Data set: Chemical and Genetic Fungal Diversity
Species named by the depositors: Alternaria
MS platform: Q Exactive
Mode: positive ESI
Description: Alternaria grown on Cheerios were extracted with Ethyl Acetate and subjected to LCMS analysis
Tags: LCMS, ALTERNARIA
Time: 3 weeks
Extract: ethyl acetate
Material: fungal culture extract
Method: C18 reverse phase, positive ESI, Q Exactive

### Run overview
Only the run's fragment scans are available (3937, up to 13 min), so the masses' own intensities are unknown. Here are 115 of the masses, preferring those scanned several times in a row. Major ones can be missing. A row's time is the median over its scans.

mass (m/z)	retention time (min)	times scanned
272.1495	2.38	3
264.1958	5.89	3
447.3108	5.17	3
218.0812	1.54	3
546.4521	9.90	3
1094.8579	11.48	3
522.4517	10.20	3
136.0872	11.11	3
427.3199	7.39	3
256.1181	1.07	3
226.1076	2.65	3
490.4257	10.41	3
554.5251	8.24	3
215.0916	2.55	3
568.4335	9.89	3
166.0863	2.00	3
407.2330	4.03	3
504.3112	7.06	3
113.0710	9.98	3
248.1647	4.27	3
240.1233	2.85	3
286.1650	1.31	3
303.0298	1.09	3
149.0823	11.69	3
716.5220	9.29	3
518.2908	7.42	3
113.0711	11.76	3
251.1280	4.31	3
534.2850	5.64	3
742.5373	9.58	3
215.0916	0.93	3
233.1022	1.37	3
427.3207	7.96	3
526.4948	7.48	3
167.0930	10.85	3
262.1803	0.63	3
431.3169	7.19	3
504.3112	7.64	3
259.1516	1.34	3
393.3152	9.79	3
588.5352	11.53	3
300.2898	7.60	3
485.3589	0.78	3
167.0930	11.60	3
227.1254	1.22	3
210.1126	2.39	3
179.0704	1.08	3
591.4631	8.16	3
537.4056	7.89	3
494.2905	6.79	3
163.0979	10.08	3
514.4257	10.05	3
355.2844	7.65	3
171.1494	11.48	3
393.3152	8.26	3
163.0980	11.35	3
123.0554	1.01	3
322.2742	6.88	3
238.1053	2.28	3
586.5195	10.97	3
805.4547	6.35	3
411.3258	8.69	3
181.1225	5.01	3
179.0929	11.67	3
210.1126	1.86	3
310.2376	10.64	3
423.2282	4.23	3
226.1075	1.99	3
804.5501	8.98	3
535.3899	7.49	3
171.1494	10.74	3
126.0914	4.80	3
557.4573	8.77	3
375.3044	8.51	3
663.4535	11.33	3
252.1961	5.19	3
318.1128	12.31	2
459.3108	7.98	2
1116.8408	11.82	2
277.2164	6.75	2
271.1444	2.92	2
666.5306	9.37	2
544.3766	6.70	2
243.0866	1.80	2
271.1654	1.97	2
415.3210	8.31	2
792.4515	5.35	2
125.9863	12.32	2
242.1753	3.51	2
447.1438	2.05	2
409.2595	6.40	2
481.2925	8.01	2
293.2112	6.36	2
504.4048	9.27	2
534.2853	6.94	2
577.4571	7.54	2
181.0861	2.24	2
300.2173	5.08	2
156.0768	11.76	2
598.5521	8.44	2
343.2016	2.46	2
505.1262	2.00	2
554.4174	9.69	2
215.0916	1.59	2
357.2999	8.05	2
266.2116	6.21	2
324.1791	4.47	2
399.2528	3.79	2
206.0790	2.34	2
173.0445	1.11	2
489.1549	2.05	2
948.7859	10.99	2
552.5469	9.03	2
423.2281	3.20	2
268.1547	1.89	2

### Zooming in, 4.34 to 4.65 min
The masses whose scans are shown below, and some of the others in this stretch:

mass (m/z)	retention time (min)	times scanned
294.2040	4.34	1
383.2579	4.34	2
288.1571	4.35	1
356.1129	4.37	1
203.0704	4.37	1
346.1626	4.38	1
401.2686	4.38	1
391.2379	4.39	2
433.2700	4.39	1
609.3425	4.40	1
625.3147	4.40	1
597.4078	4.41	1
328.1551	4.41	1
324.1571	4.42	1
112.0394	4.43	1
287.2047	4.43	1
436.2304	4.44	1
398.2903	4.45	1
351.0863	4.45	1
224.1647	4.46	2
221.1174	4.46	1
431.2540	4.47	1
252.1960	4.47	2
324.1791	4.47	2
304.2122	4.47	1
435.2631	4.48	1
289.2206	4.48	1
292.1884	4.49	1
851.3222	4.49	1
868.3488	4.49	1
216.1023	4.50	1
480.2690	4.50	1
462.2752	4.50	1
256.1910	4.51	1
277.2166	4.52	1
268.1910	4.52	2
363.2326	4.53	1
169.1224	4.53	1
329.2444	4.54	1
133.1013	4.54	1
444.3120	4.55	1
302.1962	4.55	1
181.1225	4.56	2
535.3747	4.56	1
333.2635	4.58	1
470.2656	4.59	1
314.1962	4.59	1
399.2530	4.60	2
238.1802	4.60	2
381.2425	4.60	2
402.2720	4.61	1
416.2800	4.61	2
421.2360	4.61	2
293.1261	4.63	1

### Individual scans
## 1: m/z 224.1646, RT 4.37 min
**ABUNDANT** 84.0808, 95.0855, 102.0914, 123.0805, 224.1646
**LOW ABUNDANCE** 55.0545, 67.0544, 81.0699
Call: Peaks explained: 102.0914 C5H12NO+, 84.0808 C5H10N+. Composition C13H22NO2+; not identified further.

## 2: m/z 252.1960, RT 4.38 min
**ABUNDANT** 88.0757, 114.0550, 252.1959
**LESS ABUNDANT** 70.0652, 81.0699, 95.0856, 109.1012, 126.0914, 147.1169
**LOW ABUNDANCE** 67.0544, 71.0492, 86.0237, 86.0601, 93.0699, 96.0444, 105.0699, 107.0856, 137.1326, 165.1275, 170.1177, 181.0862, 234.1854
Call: Composition C15H26NO2+; not identified further. Likely class: Pyrrolidines.

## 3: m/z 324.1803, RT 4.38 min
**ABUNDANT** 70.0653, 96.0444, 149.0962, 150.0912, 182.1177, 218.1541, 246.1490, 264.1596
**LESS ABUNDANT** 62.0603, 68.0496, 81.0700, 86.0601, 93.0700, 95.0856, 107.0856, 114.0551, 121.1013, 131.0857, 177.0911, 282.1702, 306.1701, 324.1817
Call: Assigned ions: 182.1177 C10H16NO2+, 96.0444 C5H6NO+, 70.0653 C4H8N+. Composition C17H26NO5+; not identified further.

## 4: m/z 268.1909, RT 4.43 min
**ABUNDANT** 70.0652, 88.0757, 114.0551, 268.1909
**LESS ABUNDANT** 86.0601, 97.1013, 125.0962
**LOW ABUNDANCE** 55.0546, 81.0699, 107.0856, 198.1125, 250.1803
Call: Assigned product ions: 125.0962 C8H13O+, 114.0551 C5H8NO2+, 97.1013 C7H13+, 88.0757 C4H10NO+, 86.0601 C4H8NO+, 70.0652 C4H8N+. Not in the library, but it fragments like 1-[2-(hydroxymethyl)pyrrolidin-1-yl]-2-methyldec-8-ene-1,3-dione (CC=CCCCCC(=O)C(C)C(=O)N1CCCC1CO) offset by -14.0157 = -CH2. Formula C15H25NO3, [M+H]+. Likely change: one CH2 fewer (demethylated form or lower homolog). The scaffold is a hypothesis.

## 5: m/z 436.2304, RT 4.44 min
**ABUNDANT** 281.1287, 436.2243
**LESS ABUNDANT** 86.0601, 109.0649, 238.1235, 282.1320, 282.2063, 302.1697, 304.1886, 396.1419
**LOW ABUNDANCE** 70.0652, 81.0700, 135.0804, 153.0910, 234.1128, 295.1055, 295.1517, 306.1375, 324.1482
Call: Precursor loses C5H8O4 to 304.1886. Fragments with one fitting formula: 109.0649 C7H9O+, 86.0601 C4H8NO+, 70.0652 C4H8N+. No formula scored well. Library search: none.

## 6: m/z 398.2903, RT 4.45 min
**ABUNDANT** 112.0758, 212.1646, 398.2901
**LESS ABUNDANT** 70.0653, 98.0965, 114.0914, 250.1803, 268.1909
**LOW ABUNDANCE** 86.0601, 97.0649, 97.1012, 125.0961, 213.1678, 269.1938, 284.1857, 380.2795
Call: Assigned ions: 212.1646 C12H22NO2+, 112.0758 C6H10NO+. Ion C22H40NO5+, likely [M+H]+ of C22H39NO5; structure open.

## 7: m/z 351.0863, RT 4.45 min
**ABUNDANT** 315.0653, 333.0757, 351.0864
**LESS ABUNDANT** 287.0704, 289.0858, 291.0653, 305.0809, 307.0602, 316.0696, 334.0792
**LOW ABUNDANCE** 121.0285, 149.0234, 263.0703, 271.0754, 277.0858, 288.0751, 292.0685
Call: Peaks explained: 333.0757 C20H13O5+, 315.0653 C20H11O4+. Composition C20H15O6+; not identified further.

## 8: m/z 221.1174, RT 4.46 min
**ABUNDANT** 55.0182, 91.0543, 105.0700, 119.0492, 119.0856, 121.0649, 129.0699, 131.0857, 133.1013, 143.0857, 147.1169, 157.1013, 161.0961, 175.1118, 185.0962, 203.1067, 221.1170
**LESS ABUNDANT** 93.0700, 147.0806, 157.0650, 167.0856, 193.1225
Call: Peaks explained: 185.0962 C13H13O+, 175.1118 C12H15O+, 157.1013 C12H13+, 133.1013 C10H13+. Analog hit: a known compound | C=C1C(=O)OC2C1CCC(C)C(CCC(=O)O)C2(C)O | [M+H-2H2O]+ | delta -26.0157 | -C2H2. That gives C13H17O3+. Treat the relationship as a lead only.

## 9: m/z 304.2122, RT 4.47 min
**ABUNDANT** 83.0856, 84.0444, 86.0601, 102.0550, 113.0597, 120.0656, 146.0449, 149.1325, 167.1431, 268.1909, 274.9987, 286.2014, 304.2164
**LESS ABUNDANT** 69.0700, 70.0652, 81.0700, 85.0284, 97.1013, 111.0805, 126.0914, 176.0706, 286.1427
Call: Fragment formulas: 286.2014 C15H28NO4+, 268.1909 C15H26NO3+, 120.0656 C4H10NO3+, 113.0597 C6H9O2+. Ion C15H30NO5+, likely [M+H]+ of C15H29NO5; structure open. Likely class: Carboxylic acids and derivatives.

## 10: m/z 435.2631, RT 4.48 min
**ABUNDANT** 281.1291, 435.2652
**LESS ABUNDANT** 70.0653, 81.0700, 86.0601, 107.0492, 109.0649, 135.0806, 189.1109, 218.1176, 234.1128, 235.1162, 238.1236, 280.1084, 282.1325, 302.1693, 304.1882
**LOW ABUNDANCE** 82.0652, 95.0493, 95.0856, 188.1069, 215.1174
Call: Fragments with one fitting formula: 109.0649 C7H9O+, 107.0492 C7H7O+, 86.0601 C4H8NO+, 81.0700 C6H9+, 70.0653 C4H8N+. No formula scored well. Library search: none.

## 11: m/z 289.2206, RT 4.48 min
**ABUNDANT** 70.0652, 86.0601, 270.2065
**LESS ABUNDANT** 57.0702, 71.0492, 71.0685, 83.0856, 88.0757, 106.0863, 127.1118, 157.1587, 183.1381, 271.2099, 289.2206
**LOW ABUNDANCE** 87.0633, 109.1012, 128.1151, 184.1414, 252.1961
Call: Best ion formula, uncertain: C15H30NO4+. The selected precursor is its M+1 isotope peak.

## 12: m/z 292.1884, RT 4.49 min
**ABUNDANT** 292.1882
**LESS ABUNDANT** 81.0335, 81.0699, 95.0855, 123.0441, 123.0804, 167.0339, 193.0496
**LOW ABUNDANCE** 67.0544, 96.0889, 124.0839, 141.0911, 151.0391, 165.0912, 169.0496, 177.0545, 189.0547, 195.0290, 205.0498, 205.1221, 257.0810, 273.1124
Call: Fragments with one fitting formula: 123.0804 C8H11O+, 95.0855 C7H11+, 81.0699 C6H9+, 81.0335 C5H5O+, 67.0544 C5H7+. No formula scored well. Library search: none.

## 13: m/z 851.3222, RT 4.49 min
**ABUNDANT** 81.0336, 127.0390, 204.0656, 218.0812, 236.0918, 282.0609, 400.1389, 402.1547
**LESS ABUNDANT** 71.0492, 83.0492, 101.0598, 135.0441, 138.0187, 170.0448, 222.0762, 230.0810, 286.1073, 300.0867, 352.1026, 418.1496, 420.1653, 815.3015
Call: Precursor loses 2 H2O to 815.3015. Fragments with one fitting formula: 170.0448 C7H8NO4+, 127.0390 C6H7O3+, 101.0598 C5H9O2+, 83.0492 C5H7O+, 81.0336 C5H5O+. No formula scored well. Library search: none.

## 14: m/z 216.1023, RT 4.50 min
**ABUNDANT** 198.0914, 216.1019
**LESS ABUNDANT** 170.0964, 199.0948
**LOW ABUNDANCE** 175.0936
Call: Assigned ions: 198.0914 C13H12NO+, 170.0964 C12H12N+. Ion C13H14NO2+, likely [M+H]+ of C13H13NO2; structure open.

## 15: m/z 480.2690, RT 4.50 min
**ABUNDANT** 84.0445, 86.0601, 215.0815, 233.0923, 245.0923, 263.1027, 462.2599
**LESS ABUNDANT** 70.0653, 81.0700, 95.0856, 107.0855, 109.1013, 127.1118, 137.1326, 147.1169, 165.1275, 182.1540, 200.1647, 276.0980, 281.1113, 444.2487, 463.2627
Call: Precursor loses 2 H2O to 444.2487. Fragments with one fitting formula: 147.1169 C11H15+, 109.1013 C8H13+, 86.0601 C4H8NO+, 84.0445 C4H6NO+, 81.0700 C6H9+. Formula candidates: C24H38N3O7+, score 0.28. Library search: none.

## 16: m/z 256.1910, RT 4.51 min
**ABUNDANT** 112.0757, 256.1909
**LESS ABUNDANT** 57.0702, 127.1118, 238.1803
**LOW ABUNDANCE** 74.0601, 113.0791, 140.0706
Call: Peaks explained: 238.1803 C14H24NO2+, 127.1118 C8H15O+, 112.0757 C6H10NO+, 57.0702 C4H9+. Composition C14H26NO3+; not identified further.

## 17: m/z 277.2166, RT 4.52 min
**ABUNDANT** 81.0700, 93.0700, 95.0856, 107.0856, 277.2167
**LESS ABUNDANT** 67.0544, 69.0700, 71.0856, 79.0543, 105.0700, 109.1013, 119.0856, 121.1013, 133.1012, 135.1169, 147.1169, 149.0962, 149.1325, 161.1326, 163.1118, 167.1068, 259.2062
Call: Precursor loses H2O to 259.2062. Fragments with one fitting formula: 135.1169 C10H15+, 107.0856 C8H11+, 95.0856 C7H11+, 93.0700 C7H9+, 81.0700 C6H9+. No formula scored well. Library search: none.

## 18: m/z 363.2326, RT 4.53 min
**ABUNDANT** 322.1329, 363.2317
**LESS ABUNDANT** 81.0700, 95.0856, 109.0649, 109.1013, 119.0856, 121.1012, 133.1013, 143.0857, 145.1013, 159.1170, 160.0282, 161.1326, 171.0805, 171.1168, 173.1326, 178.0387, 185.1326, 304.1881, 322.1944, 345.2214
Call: Precursor loses H2O to 345.2214. Best ion formula, uncertain: C25H31O2+. Another ion of the same compound would help confirm this.

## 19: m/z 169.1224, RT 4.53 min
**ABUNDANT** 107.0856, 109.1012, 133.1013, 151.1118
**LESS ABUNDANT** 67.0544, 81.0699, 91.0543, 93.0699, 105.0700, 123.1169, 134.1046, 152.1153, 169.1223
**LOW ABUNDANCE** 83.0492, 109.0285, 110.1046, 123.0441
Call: Fragment formulas: 151.1118 C10H15O+, 133.1013 C10H13+, 109.1012 C8H13+, 107.0856 C8H11+, 105.0700 C8H9+, 91.0543 C7H7+. Composition C10H17O2+; not identified further.

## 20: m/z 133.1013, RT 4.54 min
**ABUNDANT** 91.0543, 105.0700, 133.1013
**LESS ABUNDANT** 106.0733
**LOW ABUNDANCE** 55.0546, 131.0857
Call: Assigned product ions: 105.0700 C8H9+, 91.0543 C7H7+. Composition C10H13+; not identified further.

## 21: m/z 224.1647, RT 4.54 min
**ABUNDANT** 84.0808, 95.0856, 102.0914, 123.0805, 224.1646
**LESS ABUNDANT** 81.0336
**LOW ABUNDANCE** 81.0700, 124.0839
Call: Assigned ions: 123.0805 C8H11O+, 102.0914 C5H12NO+, 95.0856 C7H11+, 84.0808 C5H10N+, 81.0700 C6H9+, 81.0336 C5H5O+. Composition C13H22NO2+; not identified further.

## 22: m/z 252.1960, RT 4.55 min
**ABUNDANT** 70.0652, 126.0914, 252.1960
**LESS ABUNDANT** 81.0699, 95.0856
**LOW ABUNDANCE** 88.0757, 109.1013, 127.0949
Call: Fragments: 126.0914 C7H12NO+, 81.0699 C6H9+, 70.0652 C4H8N+. Composition C15H26NO2+; not identified further.

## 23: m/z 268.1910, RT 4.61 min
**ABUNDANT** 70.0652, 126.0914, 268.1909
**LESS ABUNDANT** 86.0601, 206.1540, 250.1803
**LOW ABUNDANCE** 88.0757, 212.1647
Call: Assigned product ions: 126.0914 C7H12NO+, 86.0601 C4H8NO+, 70.0652 C4H8N+. Composition C15H26NO3+; not identified further.

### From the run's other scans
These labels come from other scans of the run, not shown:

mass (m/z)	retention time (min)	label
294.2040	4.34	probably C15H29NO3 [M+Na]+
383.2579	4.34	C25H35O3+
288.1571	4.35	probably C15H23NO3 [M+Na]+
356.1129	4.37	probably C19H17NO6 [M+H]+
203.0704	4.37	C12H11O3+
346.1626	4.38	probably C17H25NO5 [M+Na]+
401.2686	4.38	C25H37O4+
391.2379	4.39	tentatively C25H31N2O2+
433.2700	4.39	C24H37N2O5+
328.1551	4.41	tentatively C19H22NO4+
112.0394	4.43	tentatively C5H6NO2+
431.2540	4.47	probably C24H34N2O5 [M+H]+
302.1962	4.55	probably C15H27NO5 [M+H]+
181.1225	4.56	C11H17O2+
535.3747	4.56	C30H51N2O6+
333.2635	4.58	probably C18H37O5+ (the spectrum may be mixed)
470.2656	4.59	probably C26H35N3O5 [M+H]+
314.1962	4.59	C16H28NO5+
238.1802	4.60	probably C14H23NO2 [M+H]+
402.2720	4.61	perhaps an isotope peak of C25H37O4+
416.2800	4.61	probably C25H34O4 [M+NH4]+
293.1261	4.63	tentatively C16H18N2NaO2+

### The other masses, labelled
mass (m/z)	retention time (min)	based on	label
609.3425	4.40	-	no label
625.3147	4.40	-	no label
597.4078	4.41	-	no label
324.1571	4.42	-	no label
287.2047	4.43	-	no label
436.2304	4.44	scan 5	no label
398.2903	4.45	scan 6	probably C22H39NO5 [M+H]+
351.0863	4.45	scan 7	C20H15O6+
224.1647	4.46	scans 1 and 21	C13H22NO2+
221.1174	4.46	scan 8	C13H17O3+
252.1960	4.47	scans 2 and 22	C15H26NO2+
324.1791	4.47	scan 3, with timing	C17H26NO5+, though it may just be [M+Na]+ of the molecule that gives 302.1962 (C15H27NO5)
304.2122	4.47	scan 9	probably C15H29NO5 [M+H]+
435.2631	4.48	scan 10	no label
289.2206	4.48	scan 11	perhaps an isotope peak of C15H30NO4+
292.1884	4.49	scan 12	no label
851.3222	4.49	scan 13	no label
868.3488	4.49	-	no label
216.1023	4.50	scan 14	probably C13H13NO2 [M+H]+
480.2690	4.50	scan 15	no label
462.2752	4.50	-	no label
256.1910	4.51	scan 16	C14H26NO3+
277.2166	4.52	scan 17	no label
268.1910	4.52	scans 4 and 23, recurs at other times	probably C15H25NO3 [M+H]+ (perhaps background, or a peak's tail)
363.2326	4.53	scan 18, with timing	probably [M+H-2H2O]+ of the molecule that gives 416.2800 (C25H34O4)
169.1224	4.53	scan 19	C10H17O2+
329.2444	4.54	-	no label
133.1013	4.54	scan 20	C10H13+
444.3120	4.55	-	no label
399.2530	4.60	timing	probably [M+H]+ of the molecule that gives 416.2800 (C25H34O4)
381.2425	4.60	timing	probably [M+H-H2O]+ of the molecule that gives 416.2800 (C25H34O4)
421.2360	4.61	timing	probably [M+Na]+ of the molecule that gives 416.2800 (C25H34O4)

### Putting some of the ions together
- At 4.61 min, 5 masses probably come from one molecule, C25H34O4: 416.2800 [M+NH4]+, 399.2530 [M+H]+, 421.2360 [M+Na]+, 381.2425 [M+H-H2O]+ and 363.2326 [M+H-2H2O]+.